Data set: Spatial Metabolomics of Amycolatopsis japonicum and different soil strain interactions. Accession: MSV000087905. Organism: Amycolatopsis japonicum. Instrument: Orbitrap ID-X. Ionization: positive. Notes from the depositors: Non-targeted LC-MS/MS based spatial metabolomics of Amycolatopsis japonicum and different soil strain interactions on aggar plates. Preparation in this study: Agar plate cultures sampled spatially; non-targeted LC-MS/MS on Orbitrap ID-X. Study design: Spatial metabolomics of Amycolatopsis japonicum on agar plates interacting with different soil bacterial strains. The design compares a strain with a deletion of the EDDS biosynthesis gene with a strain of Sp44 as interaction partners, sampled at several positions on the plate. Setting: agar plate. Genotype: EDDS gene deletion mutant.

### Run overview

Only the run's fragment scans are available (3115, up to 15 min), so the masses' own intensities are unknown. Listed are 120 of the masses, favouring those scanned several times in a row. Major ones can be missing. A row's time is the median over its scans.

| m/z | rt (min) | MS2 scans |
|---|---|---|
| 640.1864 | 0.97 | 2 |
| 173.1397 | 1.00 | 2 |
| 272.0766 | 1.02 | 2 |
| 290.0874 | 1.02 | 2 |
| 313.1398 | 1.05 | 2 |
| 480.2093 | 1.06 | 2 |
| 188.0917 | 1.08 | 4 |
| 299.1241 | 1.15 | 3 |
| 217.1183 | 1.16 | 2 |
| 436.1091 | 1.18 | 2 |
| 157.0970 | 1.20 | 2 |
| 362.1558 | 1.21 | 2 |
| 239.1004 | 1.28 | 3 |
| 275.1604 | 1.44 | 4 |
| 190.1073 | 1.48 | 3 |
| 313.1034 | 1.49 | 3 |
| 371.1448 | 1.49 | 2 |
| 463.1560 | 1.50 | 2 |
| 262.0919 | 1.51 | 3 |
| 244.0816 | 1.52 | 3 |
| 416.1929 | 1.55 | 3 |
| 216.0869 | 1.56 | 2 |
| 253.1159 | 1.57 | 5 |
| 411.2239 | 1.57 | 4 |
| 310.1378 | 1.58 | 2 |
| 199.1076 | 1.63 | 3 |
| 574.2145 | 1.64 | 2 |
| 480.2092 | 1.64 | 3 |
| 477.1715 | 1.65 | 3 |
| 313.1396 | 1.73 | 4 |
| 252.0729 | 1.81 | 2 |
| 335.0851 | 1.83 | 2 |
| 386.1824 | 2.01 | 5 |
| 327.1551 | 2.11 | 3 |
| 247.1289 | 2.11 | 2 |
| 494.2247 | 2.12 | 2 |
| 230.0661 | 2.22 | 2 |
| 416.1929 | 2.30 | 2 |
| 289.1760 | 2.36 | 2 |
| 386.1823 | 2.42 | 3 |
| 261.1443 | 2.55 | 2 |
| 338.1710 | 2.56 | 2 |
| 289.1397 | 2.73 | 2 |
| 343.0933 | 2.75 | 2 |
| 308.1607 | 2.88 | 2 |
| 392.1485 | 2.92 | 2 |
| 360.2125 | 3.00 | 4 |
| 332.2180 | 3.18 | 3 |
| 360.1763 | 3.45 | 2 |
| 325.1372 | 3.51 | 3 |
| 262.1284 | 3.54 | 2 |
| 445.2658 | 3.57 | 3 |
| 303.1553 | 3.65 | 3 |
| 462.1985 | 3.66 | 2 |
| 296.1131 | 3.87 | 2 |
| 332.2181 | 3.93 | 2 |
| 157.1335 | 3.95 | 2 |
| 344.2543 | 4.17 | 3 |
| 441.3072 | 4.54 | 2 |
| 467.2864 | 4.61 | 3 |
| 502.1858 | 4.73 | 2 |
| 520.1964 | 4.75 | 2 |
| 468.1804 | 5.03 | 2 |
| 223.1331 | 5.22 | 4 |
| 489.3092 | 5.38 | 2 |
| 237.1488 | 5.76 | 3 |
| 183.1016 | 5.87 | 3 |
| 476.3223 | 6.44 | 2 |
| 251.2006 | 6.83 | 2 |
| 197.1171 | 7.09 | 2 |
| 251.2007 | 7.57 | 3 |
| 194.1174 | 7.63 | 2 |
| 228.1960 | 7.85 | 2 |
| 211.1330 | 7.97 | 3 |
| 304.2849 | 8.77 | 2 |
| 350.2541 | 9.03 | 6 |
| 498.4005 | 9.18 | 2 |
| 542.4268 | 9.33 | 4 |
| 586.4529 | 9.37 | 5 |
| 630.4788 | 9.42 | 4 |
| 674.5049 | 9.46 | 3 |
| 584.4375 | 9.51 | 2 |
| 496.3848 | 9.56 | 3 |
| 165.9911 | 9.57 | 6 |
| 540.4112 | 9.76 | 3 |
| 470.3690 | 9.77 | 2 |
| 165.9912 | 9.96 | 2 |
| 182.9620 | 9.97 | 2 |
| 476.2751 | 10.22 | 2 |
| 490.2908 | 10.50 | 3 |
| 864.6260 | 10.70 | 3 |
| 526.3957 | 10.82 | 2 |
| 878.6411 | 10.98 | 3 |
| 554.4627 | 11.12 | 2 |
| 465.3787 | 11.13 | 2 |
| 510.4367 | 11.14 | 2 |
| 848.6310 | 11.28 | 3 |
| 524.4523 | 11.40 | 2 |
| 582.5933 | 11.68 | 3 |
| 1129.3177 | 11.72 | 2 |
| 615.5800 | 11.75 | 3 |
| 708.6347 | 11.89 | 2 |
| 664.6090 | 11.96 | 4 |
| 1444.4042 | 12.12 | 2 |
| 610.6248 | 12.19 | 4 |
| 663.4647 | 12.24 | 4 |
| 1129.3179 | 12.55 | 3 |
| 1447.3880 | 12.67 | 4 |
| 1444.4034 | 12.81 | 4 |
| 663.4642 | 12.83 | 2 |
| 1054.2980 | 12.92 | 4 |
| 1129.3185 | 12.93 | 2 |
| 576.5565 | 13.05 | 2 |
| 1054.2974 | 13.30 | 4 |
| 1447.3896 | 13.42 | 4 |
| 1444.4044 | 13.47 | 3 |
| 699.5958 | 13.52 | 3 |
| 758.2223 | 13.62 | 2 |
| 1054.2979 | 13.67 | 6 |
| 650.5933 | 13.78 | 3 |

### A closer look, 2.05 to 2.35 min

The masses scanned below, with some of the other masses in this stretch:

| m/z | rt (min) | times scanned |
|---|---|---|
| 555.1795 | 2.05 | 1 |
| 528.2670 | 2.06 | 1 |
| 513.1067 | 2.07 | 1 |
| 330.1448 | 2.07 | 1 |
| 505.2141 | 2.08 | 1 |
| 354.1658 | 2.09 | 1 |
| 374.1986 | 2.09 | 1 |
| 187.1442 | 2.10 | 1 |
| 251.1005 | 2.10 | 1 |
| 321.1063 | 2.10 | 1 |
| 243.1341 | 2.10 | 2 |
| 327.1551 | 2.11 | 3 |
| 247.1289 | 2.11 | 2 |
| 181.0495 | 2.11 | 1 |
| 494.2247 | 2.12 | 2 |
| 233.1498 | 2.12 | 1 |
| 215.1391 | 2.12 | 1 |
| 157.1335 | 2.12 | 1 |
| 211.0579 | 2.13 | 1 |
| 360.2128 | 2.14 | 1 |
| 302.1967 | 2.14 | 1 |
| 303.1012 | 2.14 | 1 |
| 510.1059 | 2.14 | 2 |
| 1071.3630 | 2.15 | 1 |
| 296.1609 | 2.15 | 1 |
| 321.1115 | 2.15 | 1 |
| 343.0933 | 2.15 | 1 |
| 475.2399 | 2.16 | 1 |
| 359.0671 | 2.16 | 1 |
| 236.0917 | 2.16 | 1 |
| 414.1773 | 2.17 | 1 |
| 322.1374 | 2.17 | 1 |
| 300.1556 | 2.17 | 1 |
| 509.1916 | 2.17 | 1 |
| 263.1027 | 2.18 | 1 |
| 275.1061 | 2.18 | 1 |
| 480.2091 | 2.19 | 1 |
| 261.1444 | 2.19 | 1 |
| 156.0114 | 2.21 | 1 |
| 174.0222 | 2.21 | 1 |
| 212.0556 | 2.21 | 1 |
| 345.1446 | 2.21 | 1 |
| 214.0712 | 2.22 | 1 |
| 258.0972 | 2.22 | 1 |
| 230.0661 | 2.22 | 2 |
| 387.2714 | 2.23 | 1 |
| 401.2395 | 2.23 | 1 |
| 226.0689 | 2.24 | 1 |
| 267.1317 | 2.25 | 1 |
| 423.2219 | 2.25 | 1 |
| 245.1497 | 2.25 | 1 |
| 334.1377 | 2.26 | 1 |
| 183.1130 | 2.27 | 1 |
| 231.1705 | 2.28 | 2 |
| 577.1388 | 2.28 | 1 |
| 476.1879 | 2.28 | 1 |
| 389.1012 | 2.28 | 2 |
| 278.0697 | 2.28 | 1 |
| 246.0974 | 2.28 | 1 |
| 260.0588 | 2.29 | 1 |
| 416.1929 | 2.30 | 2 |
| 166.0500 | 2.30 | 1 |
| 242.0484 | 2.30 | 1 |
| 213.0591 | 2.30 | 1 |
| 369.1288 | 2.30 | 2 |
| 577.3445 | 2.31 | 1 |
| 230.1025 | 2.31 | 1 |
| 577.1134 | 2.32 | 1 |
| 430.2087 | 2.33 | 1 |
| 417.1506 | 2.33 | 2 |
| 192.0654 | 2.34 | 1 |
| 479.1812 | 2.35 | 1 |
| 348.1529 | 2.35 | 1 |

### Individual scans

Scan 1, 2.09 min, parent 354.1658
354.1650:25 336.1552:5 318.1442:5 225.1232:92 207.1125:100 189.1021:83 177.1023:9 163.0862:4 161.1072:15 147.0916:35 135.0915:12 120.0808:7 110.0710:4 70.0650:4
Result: Ion formula probably C16H24N3O6+. Another ion of the same compound would help confirm this. Estimated probability 0.79.
Annotated peaks:
70.0650 C4H8N+
120.0808 C8H10N+
135.0915 C8H11N2+
147.0916 C9H11N2+
161.1072 C10H13N2+
163.0862 C9H11N2O+
177.1023 C10H13N2O+
189.1021 C11H13N2O+
207.1125 C11H15N2O2+
225.1232 C11H17N2O3+
318.1442 C16H20N3O4+ (2 H2O lost)
336.1552 C16H22N3O5+ (H2O lost)
354.1650 C16H24N3O6+ (precursor)

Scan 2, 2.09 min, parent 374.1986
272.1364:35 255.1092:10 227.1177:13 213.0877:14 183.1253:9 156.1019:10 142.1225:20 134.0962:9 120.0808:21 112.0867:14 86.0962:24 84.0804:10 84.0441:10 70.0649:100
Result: Small ions: 156.1019 C8H14NO2+, 142.1225 C8H16NO+, 134.0962 C9H12N+, 120.0808 C8H10N+, 112.0867 C5H10N3+, 86.0962 C5H12N+, 84.0804 C5H10N+, 84.0441 C4H6NO+, 70.0649 C4H8N+.

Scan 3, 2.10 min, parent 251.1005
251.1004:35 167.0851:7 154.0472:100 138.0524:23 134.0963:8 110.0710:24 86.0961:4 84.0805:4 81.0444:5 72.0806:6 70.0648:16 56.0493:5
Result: Ion C10H16N2NaO4+, likely [M+Na]+ of C10H16N2O4; structure open. Estimated probability 0.97. Likely class: Carboxylic acids and derivatives.
Annotated peaks:
56.0493 C3H6N+
70.0648 C4H8N+
72.0806 C4H10N+
81.0444 C4H5N2+
84.0805 C5H10N+
86.0961 C5H12N+
134.0963 C9H12N+
138.0524 C5H9NNaO2+
154.0472 C5H9NNaO3+ (C5H7NO lost)
251.1004 C10H16N2NaO4+ (precursor)
Chance of each structure for C10H16N2O4 [M+Na]+:
1-[(2S)-2-acetamidopropanoyl]pyrrolidine-2-carboxylic acid, CC(=O)NC(C)C(=O)N1CCCC1C(=O)O: 11%
Hydroxyprolyl-Proline, O=C(O)C1CCCN1C(=O)C1CC(O)CN1: 5%
something else: 84%

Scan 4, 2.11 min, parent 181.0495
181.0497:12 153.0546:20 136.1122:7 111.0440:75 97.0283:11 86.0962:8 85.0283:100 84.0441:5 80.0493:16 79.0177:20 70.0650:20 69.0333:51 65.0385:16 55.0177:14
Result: Level 4: C9H9O4+.
Annotated peaks:
55.0177 C3H3O+
65.0385 C5H5+
69.0333 C4H5O+
79.0177 C5H3O+
85.0283 C4H5O2+ (C5H4O2 lost)
97.0283 C5H5O2+ (C4H4O2 lost)
111.0440 C6H7O2+ (C3H2O2 lost)
153.0546 C8H9O3+ (CO lost)
181.0497 C9H9O4+ (precursor)

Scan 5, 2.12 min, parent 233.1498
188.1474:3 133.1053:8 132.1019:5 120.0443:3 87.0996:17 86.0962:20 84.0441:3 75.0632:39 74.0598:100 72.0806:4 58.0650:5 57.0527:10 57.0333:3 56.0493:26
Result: Ion C10H21N2O4+, likely [M+H]+ of C10H20N2O4; structure open. Estimated probability 1.00. Likely class: Carboxylic acids and derivatives.
Annotated peaks:
56.0493 C3H6N+
58.0650 C3H8N+
74.0598 C3H8NO+
86.0962 C5H12N+
132.1019 C6H14NO2+

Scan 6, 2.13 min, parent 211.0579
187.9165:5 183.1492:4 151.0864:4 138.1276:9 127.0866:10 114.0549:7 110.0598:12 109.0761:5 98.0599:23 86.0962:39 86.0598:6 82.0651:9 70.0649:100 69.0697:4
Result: No confident match or formula.

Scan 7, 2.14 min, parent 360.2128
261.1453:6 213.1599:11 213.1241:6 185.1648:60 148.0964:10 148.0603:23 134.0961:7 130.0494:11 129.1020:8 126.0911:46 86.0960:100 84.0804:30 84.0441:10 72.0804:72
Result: Ion C16H30N3O6+, likely [M+H]+ of C16H29N3O6; structure open. Estimated probability 0.94. Likely class: Polypeptides.
Annotated peaks:
72.0804 C4H10N+
84.0441 C4H6NO+
84.0804 C5H10N+
86.0960 C5H12N+
126.0911 C7H12NO+
129.1020 C6H13N2O+
130.0494 C5H8NO3+
134.0961 C9H12N+
148.0603 C5H10NO4+
148.0964 C6H14NO3+
185.1648 C10H21N2O+
213.1599 C11H21N2O2+
Chance of each structure for C16H29N3O6 [M+H]+:
Ile-Val-Glu, CCC(C)C(N)C(=O)NC(C(=O)NC(CCC(=O)O)C(=O)O)C(C)C: 48%
Leu-Val-Glu, CC(C)CC(N)C(=O)NC(C(=O)NC(CCC(=O)O)C(=O)O)C(C)C: 6%
Val-Ile-Glu, CCC(C)C(NC(=O)C(N)C(C)C)C(=O)NC(CCC(=O)O)C(=O)O: 4%
something else: 42%

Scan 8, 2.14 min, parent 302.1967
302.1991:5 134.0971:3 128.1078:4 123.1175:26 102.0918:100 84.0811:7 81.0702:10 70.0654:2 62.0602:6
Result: Tentatively CC1(C)CC(OC(=O)CCC(=O)O)CC(C)(C)N1CCO (C15H27NO5, [M+H]+). Estimated probability 0.64.
Annotated peaks:
62.0602 C2H8NO+
81.0702 C6H9+
84.0811 C5H10N+
102.0918 C5H12NO+
123.1175 C9H15+
128.1078 C7H14NO+
302.1991 C15H28NO5+ (precursor)
Chance of each structure for C15H27NO5 [M+H]+:
CC1(C)CC(OC(=O)CCC(=O)O)CC(C)(C)N1CCO: 64%
CC1(C)CC(O)CC(C)(C)N1CCOC(=O)CCC(=O)O: 5%
CCON1C(C)(C)CC(OC(=O)CCC(=O)O)CC1(C)C: 4%
CC(O)N1C(C)(C)CC(OC(=O)CCC(=O)O)CC1(C)C: 3%
something else: 24%

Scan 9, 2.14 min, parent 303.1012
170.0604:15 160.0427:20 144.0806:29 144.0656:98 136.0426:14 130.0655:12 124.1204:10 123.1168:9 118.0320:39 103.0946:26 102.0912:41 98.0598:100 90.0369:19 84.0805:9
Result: Ion formula probably C12H19N2O5S+. Estimated probability 0.77. Likely class: Carboxylic acids and derivatives.
Annotated peaks:
84.0805 C5H10N+
90.0369 C3H8NS+
98.0598 C5H8NO+
102.0912 C5H12NO+
118.0320 C4H8NOS+
123.1168 C9H15+
130.0655 C9H8N+
136.0426 C4H10NO2S+
144.0656 C6H10NO3+
144.0806 C10H10N+
160.0427 C6H10NO2S+
170.0604 C11H8NO+

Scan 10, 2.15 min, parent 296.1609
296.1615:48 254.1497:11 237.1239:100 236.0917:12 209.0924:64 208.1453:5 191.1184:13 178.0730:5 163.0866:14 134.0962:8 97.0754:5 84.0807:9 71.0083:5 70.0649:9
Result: Ion formula probably C14H22N3O4+. Another ion of the same compound would help confirm this. Estimated probability 0.59.
Annotated peaks:
70.0649 C4H8N+
84.0807 C5H10N+
97.0754 C5H9N2+
134.0962 C9H12N+
163.0866 C9H11N2O+
191.1184 C11H15N2O+
209.0924 C10H13N2O3+ (C4H9NO lost)
236.0917 C12H14NO4+ (C2H8N2 lost)
237.1239 C12H17N2O3+ (C2H5NO lost)
254.1497 C12H20N3O3+ (C2H2O lost)
296.1615 C14H22N3O4+ (precursor)

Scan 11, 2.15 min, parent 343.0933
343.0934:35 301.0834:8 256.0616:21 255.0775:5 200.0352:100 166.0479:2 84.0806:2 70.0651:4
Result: Ion formula probably C12H20N2NaO6S+. Another ion of the same compound would help confirm this. Estimated probability 0.84.
Annotated peaks:
200.0352 C6H11NNaO3S+
255.0775 C9H16N2NaO3S+ (C3H4O3 lost)
256.0616 C9H15NNaO4S+ (C3H5NO2 lost)
301.0834 C10H18N2NaO5S+ (C2H2O lost)
343.0934 C12H20N2NaO6S+ (precursor)

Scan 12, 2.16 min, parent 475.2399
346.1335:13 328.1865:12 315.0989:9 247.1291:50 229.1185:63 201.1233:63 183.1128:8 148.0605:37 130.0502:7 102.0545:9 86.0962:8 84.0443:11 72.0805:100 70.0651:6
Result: Ion C20H35N4O9+, likely [M+H]+ of C20H34N4O9; structure open. Estimated probability 0.98. Likely class: Polypeptides.
Annotated peaks:
70.0651 C4H8N+
72.0805 C4H10N+
84.0443 C4H6NO+
86.0962 C5H12N+
102.0545 C4H8NO2+
130.0502 C5H8NO3+
148.0605 C5H10NO4+
183.1128 C9H15N2O2+
201.1233 C9H17N2O3+
229.1185 C10H17N2O4+
247.1291 C10H19N2O5+
328.1865 C15H26N3O5+
Chance of each structure for C20H34N4O9 [M+H]+:
CC(C)C(NC(=O)C(N)CCC(=O)O)C(=O)NC(C(=O)NC(CCC(=O)O)C(=O)O)C(C)C (in silico): 20%
something else: 80%

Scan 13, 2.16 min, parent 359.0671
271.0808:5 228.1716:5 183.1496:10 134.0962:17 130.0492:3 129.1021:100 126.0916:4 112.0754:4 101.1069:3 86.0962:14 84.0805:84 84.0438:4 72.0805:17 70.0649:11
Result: Ion C12H20KN2O6S+, likely [M+K]+ of C12H20N2O6S; structure open. Estimated probability 0.81. Likely class: Carboxylic acids and derivatives. Another ion of the same compound would help confirm this.
Annotated peaks:
70.0649 C4H8N+
72.0805 C4H10N+
84.0438 C4H6NO+
84.0805 C5H10N+
86.0962 C5H12N+
129.1021 C6H13N2O+
134.0962 C9H12N+
183.1496 C10H19N2O+

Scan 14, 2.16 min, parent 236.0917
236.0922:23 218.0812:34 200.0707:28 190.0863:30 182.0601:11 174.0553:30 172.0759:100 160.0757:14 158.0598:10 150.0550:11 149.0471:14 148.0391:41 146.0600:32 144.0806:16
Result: Ion C12H14NO4+, likely [M+H]+ of C12H13NO4; structure open. Estimated probability 0.92.
Annotated peaks:
144.0806 C10H10N+ (C2H4O4 lost)
146.0600 C9H8NO+ (C3H6O3 lost)
148.0391 C8H6NO2+ (C4H8O2 lost)
149.0471 C8H7NO2+•
150.0550 C8H8NO2+ (C4H6O2 lost)
158.0598 C10H8NO+ (C2H6O3 lost)
160.0757 C10H10NO+ (C2H4O3 lost)
172.0759 C11H10NO+ (CH2O2 + H2O lost)
174.0553 C10H8NO2+ (C2H6O2 lost)
182.0601 C12H8NO+ (3 H2O lost)
190.0863 C11H12NO2+ (CH2O2 lost)
200.0707 C12H10NO2+ (2 H2O lost)
218.0812 C12H12NO3+ (H2O lost)
236.0922 C12H14NO4+ (precursor)

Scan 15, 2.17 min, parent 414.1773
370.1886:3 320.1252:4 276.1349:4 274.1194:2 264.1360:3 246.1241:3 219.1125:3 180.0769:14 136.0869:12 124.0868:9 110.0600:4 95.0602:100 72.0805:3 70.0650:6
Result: Ranked ion formulas (unconfirmed): C20H24N5O5+ 0.53. If right, neutral C20H23N5O5, [M+H]+. Assuming C20H24N5O5+: assigned ions: 180.0769 C8H10N3O2+, 136.0869 C7H10N3+, 124.0868 C6H10N3+, 95.0602 C5H7N2+, 70.0650 C4H8N+.

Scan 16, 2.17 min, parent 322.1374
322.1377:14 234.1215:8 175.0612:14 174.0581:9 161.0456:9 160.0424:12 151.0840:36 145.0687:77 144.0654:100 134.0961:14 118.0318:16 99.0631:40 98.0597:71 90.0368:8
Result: Ion C13H21N3NaO5+, likely [M+Na]+ of C13H21N3O5; structure open. Estimated probability 0.90. Likely class: Carboxylic acids and derivatives. This scan alone may not settle the call.
Annotated peaks:
98.0597 C5H8NO+
134.0961 C9H12N+
144.0654 C6H10NO3+
151.0840 C6H12N2NaO+
234.1215 C10H17N3NaO2+ (C3H4O3 lost)
322.1377 C13H21N3NaO5+ (precursor)

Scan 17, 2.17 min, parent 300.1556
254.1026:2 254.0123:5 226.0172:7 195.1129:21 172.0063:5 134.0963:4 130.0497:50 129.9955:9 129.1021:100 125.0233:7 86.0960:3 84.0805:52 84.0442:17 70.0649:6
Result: Comes out with scan 16, and together they fit one molecule, C13H21N3O5, as [M+Na]+ there and [M+H]+ here. That would make the ion C13H22N3O5+.
Annotated peaks:
70.0649 C4H8N+
84.0442 C4H6NO+
84.0805 C5H10N+
125.0233 C6H5O3+
129.1021 C6H13N2O+
130.0497 C5H8NO3+
134.0963 C9H12N+
195.1129 C10H15N2O2+
Chance of each structure:
CC(=O)NC(CCC(=O)NC1CCCCNC1=O)C(=O)O as [M+H]+ (in silico): 19%
CC(=O)NC(CCC(=O)O)C(=O)NC(CCCCN)C(=O)O as [M+H-H2O]+: 10%
something else: 71%

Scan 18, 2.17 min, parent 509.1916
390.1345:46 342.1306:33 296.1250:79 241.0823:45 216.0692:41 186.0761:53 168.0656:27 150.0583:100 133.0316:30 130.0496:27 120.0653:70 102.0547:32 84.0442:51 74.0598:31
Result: Ion C19H33N4O10S+, likely [M+H]+ of C19H32N4O10S; structure open. Estimated probability 0.93. Likely class: Carboxylic acids and derivatives.
Annotated peaks:
74.0598 C3H8NO+
84.0442 C4H6NO+
102.0547 C4H8NO2+
120.0653 C4H10NO3+
130.0496 C5H8NO3+
133.0316 C5H9O2S+
150.0583 C5H12NO2S+
168.0656 C8H10NO3+
186.0761 C8H12NO4+
216.0692 C9H14NO3S+
241.0823 C10H13N2O5+
296.1250 C15H20O6+•

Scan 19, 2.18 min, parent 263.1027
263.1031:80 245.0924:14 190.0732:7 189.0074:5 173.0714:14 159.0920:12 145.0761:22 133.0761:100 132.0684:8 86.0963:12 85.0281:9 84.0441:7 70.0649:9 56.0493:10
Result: The ion is C13H15N2O4+. Estimated probability 0.94.
Annotated peaks:
56.0493 C3H6N+
70.0649 C4H8N+
84.0441 C4H6NO+
85.0281 C4H5O2+
133.0761 C8H9N2+
145.0761 C9H9N2+
159.0920 C10H11N2+
173.0714 C10H9N2O+ (C3H6O3 lost)
245.0924 C13H13N2O3+ (H2O lost)
263.1031 C13H15N2O4+ (precursor)

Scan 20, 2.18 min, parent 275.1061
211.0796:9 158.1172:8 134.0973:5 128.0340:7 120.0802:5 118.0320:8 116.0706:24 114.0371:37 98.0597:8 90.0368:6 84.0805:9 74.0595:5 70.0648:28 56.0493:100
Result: Ion formula probably C11H19N2O4S+. Estimated probability 0.87.
Annotated peaks:
56.0493 C3H6N+
70.0648 C4H8N+
74.0595 C3H8NO+
84.0805 C5H10N+
90.0368 C3H8NS+
98.0597 C5H8NO+
114.0371 C5H8NS+
116.0706 C5H10NO2+
118.0320 C4H8NOS+
120.0802 C8H10N+
128.0340 C5H6NO3+
158.1172 C8H16NO2+

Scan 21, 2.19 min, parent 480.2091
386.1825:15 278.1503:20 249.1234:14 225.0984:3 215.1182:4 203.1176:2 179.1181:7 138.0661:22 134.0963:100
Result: Small ions: 138.0661 C6H8N3O+, 134.0963 C9H12N+. Ranked ion formulas (unconfirmed): C21H30N5O8+ 0.22.

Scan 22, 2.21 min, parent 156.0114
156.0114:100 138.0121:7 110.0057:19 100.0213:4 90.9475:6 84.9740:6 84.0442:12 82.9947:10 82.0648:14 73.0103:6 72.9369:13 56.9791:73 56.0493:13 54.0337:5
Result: The ion is C6H6NO2S+. Another ion of the same compound would help confirm this. Estimated probability 0.98.
Annotated peaks:
54.0337 C3H4N+
56.0493 C3H6N+ (C3O2S lost)
56.9791 C2HS+ (C4H5NO2 lost)
73.0103 C3H5S+ (C3HNO2 lost)
82.9947 C4H3S+ (C2H3NO2 lost)
84.0442 C4H6NO+ (C2OS lost)
84.9740 C3HOS+ (C3H5NO lost)
100.0213 C4H6NS+ (C2O2 lost)
110.0057 C5H4NS+ (CH2O2 lost)
156.0114 C6H6NO2S+ (precursor)

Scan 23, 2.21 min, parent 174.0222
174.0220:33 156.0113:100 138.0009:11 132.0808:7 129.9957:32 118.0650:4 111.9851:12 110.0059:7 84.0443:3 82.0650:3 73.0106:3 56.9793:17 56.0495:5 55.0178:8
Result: Tentatively 2-(1-hydroxyethyl)-1,3-thiazole-4-carboxylic acid, CC(O)c1nc(C(=O)O)cs1 (C6H7NO3S, [M+H]+). Estimated probability 0.59. Likely class: Azoles.
Annotated peaks:
55.0178 C3H3O+
56.0495 C3H6N+
56.9793 C2HS+
110.0059 C5H4NS+ (CH2O2 + H2O lost)
111.9851 C4H2NOS+ (C2H6O2 lost)
129.9957 C4H4NO2S+ (C2H4O lost)
138.0009 C6H4NOS+ (2 H2O lost)
156.0113 C6H6NO2S+ (H2O lost)
174.0220 C6H8NO3S+ (precursor)
Chance of each structure for C6H7NO3S [M+H]+:
2-(1-hydroxyethyl)-1,3-thiazole-4-carboxylic acid, CC(O)c1nc(C(=O)O)cs1: 59%
something else: 41%

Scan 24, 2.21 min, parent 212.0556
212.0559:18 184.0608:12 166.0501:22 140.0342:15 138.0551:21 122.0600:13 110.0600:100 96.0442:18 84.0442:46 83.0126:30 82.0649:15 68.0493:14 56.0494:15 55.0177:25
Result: The ion is C9H10NO5+. Estimated probability 0.98.
Annotated peaks:
55.0177 C3H3O+
56.0494 C3H6N+
68.0493 C4H6N+
82.0649 C5H8N+
83.0126 C4H3O2+
84.0442 C4H6NO+
96.0442 C5H6NO+
110.0600 C6H8NO+
122.0600 C7H8NO+ (C2H2O4 lost)
138.0551 C7H8NO2+ (C2H2O3 lost)
140.0342 C6H6NO3+ (C3H4O2 lost)
166.0501 C8H8NO3+ (CH2O2 lost)
184.0608 C8H10NO4+ (CO lost)
212.0559 C9H10NO5+ (precursor)

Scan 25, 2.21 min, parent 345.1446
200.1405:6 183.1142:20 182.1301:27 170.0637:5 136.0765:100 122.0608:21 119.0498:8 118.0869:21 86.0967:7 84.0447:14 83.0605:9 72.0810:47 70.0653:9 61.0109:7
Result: Ion formula probably C18H21N2O5+. The call may need more than this one scan.

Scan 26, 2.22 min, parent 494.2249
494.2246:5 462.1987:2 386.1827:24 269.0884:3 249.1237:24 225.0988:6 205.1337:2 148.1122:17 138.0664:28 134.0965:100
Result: Small ions: 148.1122 C10H14N+, 138.0664 C6H8N3O+, 134.0965 C9H12N+. Ranked ion formulas (unconfirmed): C22H32N5O8+ 0.16.

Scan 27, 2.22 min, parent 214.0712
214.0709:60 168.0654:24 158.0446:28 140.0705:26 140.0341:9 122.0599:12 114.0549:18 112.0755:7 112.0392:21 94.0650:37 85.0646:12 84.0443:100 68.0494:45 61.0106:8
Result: Ion C9H12NO5+, likely [M+H]+ of C9H11NO5; structure open. Estimated probability 0.85. Likely class: Carboxylic acids and derivatives.
Annotated peaks:
68.0494 C4H6N+
84.0443 C4H6NO+
85.0646 C5H9O+
94.0650 C6H8N+
112.0392 C5H6NO2+
112.0755 C6H10NO+
114.0549 C5H8NO2+
122.0599 C7H8NO+ (C2H4O4 lost)
140.0341 C6H6NO3+ (C3H6O2 lost)
140.0705 C7H10NO2+ (C2H2O3 lost)
158.0446 C6H8NO4+ (C3H4O lost)
168.0654 C8H10NO3+ (CH2O2 lost)
214.0709 C9H12NO5+ (precursor)

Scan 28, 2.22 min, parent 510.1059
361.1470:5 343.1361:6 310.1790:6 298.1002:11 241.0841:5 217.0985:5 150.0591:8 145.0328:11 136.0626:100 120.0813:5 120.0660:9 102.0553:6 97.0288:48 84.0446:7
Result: Ion C16H25N5O10PS+, likely [M+H]+ of C16H24N5O10PS; structure open. Estimated probability 0.78. Likely class: Purine nucleotides.
Annotated peaks:
84.0446 C4H6NO+
97.0288 C5H5O2+
102.0553 C4H8NO2+
120.0660 C4H10NO3+
120.0813 C8H10N+
217.0985 C10H18O3P+
Chance of each structure for C16H24N5O10PS [M+H]+:
CSCC1OC(n2cnc3c(=N)n(C4OC(COP(=O)(O)O)C(O)C4O)cnc32)C(O)C1O (in silico): 11%
something else: 89%

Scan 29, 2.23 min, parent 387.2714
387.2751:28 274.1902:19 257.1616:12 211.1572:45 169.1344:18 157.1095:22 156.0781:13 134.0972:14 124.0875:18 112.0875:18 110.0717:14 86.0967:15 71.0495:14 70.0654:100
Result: Ion C17H35N6O4+, likely [M+H]+ of C17H34N6O4; structure open. Estimated probability 0.94. Likely class: Polypeptides.
Annotated peaks:
70.0654 C4H8N+
71.0495 C4H7O+
86.0967 C5H12N+
110.0717 C5H8N3+
112.0875 C5H10N3+
124.0875 C6H10N3+
134.0972 C9H12N+
274.1902 C16H24N3O+
387.2751 C17H35N6O4+ (precursor)
Chance of each structure for C17H34N6O4 [M+H]+:
Arg-Val-Ile, CCC(C)C(NC(=O)C(NC(=O)C(N)CCCN=C(N)N)C(C)C)C(=O)O: 16%
Arg-Val-Leu, CC(C)CC(NC(=O)C(NC(=O)C(N)CCCN=C(N)N)C(C)C)C(=O)O: 5%
something else: 79%

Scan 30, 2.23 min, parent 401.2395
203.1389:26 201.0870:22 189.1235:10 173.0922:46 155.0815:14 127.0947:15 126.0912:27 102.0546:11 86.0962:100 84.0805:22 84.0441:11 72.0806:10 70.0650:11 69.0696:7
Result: Ion formula probably C18H33N4O6+. Estimated probability 0.66.
Annotated peaks:
69.0696 C5H9+
70.0650 C4H8N+
72.0806 C4H10N+
84.0441 C4H6NO+
84.0805 C5H10N+
86.0962 C5H12N+
102.0546 C4H8NO2+
126.0912 C7H12NO+
155.0815 C7H11N2O2+
173.0922 C7H13N2O3+
189.1235 C8H17N2O3+
201.0870 C8H13N2O4+
203.1389 C9H19N2O3+

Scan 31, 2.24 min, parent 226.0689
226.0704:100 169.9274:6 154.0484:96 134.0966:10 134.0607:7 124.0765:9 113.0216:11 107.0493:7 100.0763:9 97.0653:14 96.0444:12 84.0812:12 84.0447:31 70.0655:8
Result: Small ions: 96.0444 C5H6NO+, 84.0812 C5H10N+, 84.0447 C4H6NO+, 70.0655 C4H8N+.

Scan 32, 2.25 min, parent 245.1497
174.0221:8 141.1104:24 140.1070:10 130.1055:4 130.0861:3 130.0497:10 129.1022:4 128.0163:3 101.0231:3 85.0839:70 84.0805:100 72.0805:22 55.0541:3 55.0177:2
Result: Ion C11H21N2O4+, likely [M+H]+ of C11H20N2O4; structure open. Estimated probability 0.94. Likely class: Carboxylic acids and derivatives.
Annotated peaks:
72.0805 C4H10N+
84.0805 C5H10N+
129.1022 C6H13N2O+
130.0497 C5H8NO3+
140.1070 C8H14NO+

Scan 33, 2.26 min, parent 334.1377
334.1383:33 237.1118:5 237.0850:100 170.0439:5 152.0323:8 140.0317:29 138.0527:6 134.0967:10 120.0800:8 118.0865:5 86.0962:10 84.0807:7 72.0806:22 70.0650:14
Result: Ion C14H21N3NaO5+, likely [M+Na]+ of C14H21N3O5; structure open. Estimated probability 0.98. Likely class: Polypeptides.
Annotated peaks:
70.0650 C4H8N+
72.0806 C4H10N+
84.0807 C5H10N+
86.0962 C5H12N+
118.0865 C5H12NO2+
120.0800 C8H10N+
134.0967 C9H12N+
138.0527 C5H9NNaO2+
140.0317 C4H7NNaO3+
152.0323 C5H7NNaO3+
170.0439 C7H8NO4+
237.0850 C9H14N2NaO4+ (C5H7NO lost)
237.1118 C13H17O4+ (CH4N3NaO lost)
334.1383 C14H21N3NaO5+ (precursor)
Chance of each structure for C14H21N3O5 [M+Na]+:
CC(=O)NCC(=O)N1CCCC1C(=O)N1CCCC1C(=O)O (in silico): 15%
CC(NC=O)C(=O)N1CCCC1C(=O)N1CCCC1C(=O)O (in silico): 4%
something else: 81%

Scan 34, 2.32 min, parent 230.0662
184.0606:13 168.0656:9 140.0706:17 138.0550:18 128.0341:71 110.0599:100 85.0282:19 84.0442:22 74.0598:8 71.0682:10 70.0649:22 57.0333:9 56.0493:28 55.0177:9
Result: The ion is C9H12NO6+. Estimated probability 1.00.
Annotated peaks:
55.0177 C3H3O+
56.0493 C3H6N+
57.0333 C3H5O+
70.0649 C4H8N+
74.0598 C3H8NO+
84.0442 C4H6NO+
85.0282 C4H5O2+
110.0599 C6H8NO+
128.0341 C5H6NO3+
138.0550 C7H8NO2+ (C2H4O4 lost)
140.0706 C7H10NO2+ (C2H2O4 lost)
168.0656 C8H10NO3+ (CH2O3 lost)
184.0606 C8H10NO4+ (CH2O2 lost)

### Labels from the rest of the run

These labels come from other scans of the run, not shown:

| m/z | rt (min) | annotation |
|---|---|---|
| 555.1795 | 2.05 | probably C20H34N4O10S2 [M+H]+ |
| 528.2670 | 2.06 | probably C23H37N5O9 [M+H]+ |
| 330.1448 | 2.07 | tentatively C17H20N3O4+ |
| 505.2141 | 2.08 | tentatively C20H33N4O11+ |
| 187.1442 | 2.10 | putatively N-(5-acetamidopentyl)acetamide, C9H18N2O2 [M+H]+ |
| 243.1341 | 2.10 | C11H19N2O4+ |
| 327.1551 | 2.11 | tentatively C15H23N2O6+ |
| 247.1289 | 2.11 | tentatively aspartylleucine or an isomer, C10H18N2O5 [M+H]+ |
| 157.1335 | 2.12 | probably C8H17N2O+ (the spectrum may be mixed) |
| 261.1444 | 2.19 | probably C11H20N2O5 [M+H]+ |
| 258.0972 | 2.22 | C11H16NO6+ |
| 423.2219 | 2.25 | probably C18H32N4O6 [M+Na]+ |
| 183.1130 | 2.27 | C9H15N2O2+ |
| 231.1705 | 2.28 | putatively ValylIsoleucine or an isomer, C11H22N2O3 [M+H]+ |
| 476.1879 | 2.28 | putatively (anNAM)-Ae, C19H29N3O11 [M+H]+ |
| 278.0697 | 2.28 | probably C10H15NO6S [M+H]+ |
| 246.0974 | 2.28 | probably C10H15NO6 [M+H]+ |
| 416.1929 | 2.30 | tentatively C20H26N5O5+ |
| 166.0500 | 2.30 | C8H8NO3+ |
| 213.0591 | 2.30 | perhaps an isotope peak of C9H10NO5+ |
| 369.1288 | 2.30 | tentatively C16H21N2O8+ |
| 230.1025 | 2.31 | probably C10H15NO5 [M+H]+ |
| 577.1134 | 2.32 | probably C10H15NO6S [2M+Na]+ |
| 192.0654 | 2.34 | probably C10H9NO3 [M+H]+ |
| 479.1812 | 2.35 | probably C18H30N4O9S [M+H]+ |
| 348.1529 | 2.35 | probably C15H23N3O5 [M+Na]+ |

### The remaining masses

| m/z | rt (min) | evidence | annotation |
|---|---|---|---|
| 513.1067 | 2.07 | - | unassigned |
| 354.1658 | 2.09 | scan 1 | tentatively C16H24N3O6+ |
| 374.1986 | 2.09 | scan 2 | unassigned |
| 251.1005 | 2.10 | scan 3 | probably C10H16N2O4 [M+Na]+ |
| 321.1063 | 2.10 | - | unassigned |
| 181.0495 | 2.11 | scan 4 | C9H9O4+ |
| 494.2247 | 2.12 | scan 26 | unassigned |
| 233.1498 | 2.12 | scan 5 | probably C10H20N2O4 [M+H]+ |
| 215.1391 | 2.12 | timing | probably [M+H-H2O]+ of the molecule that gives 233.1498 (C10H20N2O4) |
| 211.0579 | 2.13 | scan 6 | unassigned |
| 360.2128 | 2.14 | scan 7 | probably C16H29N3O6 [M+H]+ |
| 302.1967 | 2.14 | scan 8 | tentatively CC1(C)CC(OC(=O)CCC(=O)O)CC(C)(C)N1CCO, C15H27NO5 [M+H]+, usually a lab contaminant |
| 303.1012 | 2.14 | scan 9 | tentatively C12H19N2O5S+ |
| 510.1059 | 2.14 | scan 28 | probably C16H24N5O10PS [M+H]+ |
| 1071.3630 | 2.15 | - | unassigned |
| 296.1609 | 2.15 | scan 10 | tentatively C14H22N3O4+ |
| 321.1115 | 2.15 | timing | probably [M+H]+ of the molecule that gives 359.0671 (C12H20N2O6S) |
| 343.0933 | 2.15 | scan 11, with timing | probably [M+Na]+ of the molecule that gives 359.0671 (C12H20N2O6S) |
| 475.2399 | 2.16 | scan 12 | probably C20H34N4O9 [M+H]+ |
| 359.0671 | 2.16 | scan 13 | probably C12H20N2O6S [M+K]+ |
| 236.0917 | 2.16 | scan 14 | probably C12H13NO4 [M+H]+ |
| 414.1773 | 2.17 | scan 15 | unassigned |
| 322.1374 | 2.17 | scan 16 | probably C13H21N3O5 [M+Na]+ |
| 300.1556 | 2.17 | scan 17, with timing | probably [M+H]+ of the molecule that gives 322.1374 (C13H21N3O5) |
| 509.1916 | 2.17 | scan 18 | probably C19H32N4O10S [M+H]+ |
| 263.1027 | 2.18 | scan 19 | C13H15N2O4+ |
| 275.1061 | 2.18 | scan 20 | tentatively C11H19N2O4S+ |
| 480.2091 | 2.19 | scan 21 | unassigned |
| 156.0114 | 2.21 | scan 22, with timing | probably [M+H-H2O]+ of the molecule that gives 174.0222 (C6H7NO3S) |
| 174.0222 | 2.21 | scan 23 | tentatively 2-(1-hydroxyethyl)-1,3-thiazole-4-carboxylic acid, C6H7NO3S [M+H]+ |
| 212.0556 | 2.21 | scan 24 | C9H10NO5+ |
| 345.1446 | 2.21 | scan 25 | tentatively C18H21N2O5+ |
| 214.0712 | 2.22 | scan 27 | probably C9H11NO5 [M+H]+ |
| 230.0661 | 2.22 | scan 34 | C9H12NO6+ |
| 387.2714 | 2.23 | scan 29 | probably C17H34N6O4 [M+H]+ |
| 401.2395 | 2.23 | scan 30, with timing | probably [M+H]+ of the molecule that gives 423.2219 (C18H32N4O6) |
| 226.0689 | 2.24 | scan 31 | unassigned |
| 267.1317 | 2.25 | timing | probably [M+Na]+ of the molecule that gives 245.1497 (C11H20N2O4) |
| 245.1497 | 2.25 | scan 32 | probably C11H20N2O4 [M+H]+ |
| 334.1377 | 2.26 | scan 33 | probably C14H21N3O5 [M+Na]+ |
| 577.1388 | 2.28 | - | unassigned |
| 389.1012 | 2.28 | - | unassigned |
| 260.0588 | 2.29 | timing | probably [M+H-H2O]+ of the molecule that gives 278.0697 (C10H15NO6S) |
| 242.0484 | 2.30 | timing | probably [M+H-2H2O]+ of the molecule that gives 278.0697 (C10H15NO6S) |
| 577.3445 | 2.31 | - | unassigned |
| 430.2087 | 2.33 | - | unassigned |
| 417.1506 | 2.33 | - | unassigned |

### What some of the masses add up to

- At 2.12 min, 2 masses probably come from one molecule, C10H20N2O4: 233.1498 [M+H]+ and 215.1391 [M+H-H2O]+.
- At 2.16 min, 3 masses probably come from one molecule, C12H20N2O6S: 359.0671 [M+K]+, 321.1115 [M+H]+ and 343.0933 [M+Na]+.
- At 2.17 min, 2 masses probably come from one molecule, C13H21N3O5: 322.1374 [M+Na]+ and 300.1556 [M+H]+.
- At 2.21 min, 2 masses probably come from one molecule, tentatively 2-(1-hydroxyethyl)-1,3-thiazole-4-carboxylic acid (C6H7NO3S): 174.0222 [M+H]+ and 156.0114 [M+H-H2O]+.
- At 2.25 min, 2 masses probably come from one molecule, C18H32N4O6: 423.2219 [M+Na]+ and 401.2395 [M+H]+.
- At 2.25 min, 2 masses probably come from one molecule, C11H20N2O4: 245.1497 [M+H]+ and 267.1317 [M+Na]+.
- At 2.28 min, 3 masses probably come from one molecule, C10H15NO6S: 278.0697 [M+H]+, 260.0588 [M+H-H2O]+ and 242.0484 [M+H-2H2O]+.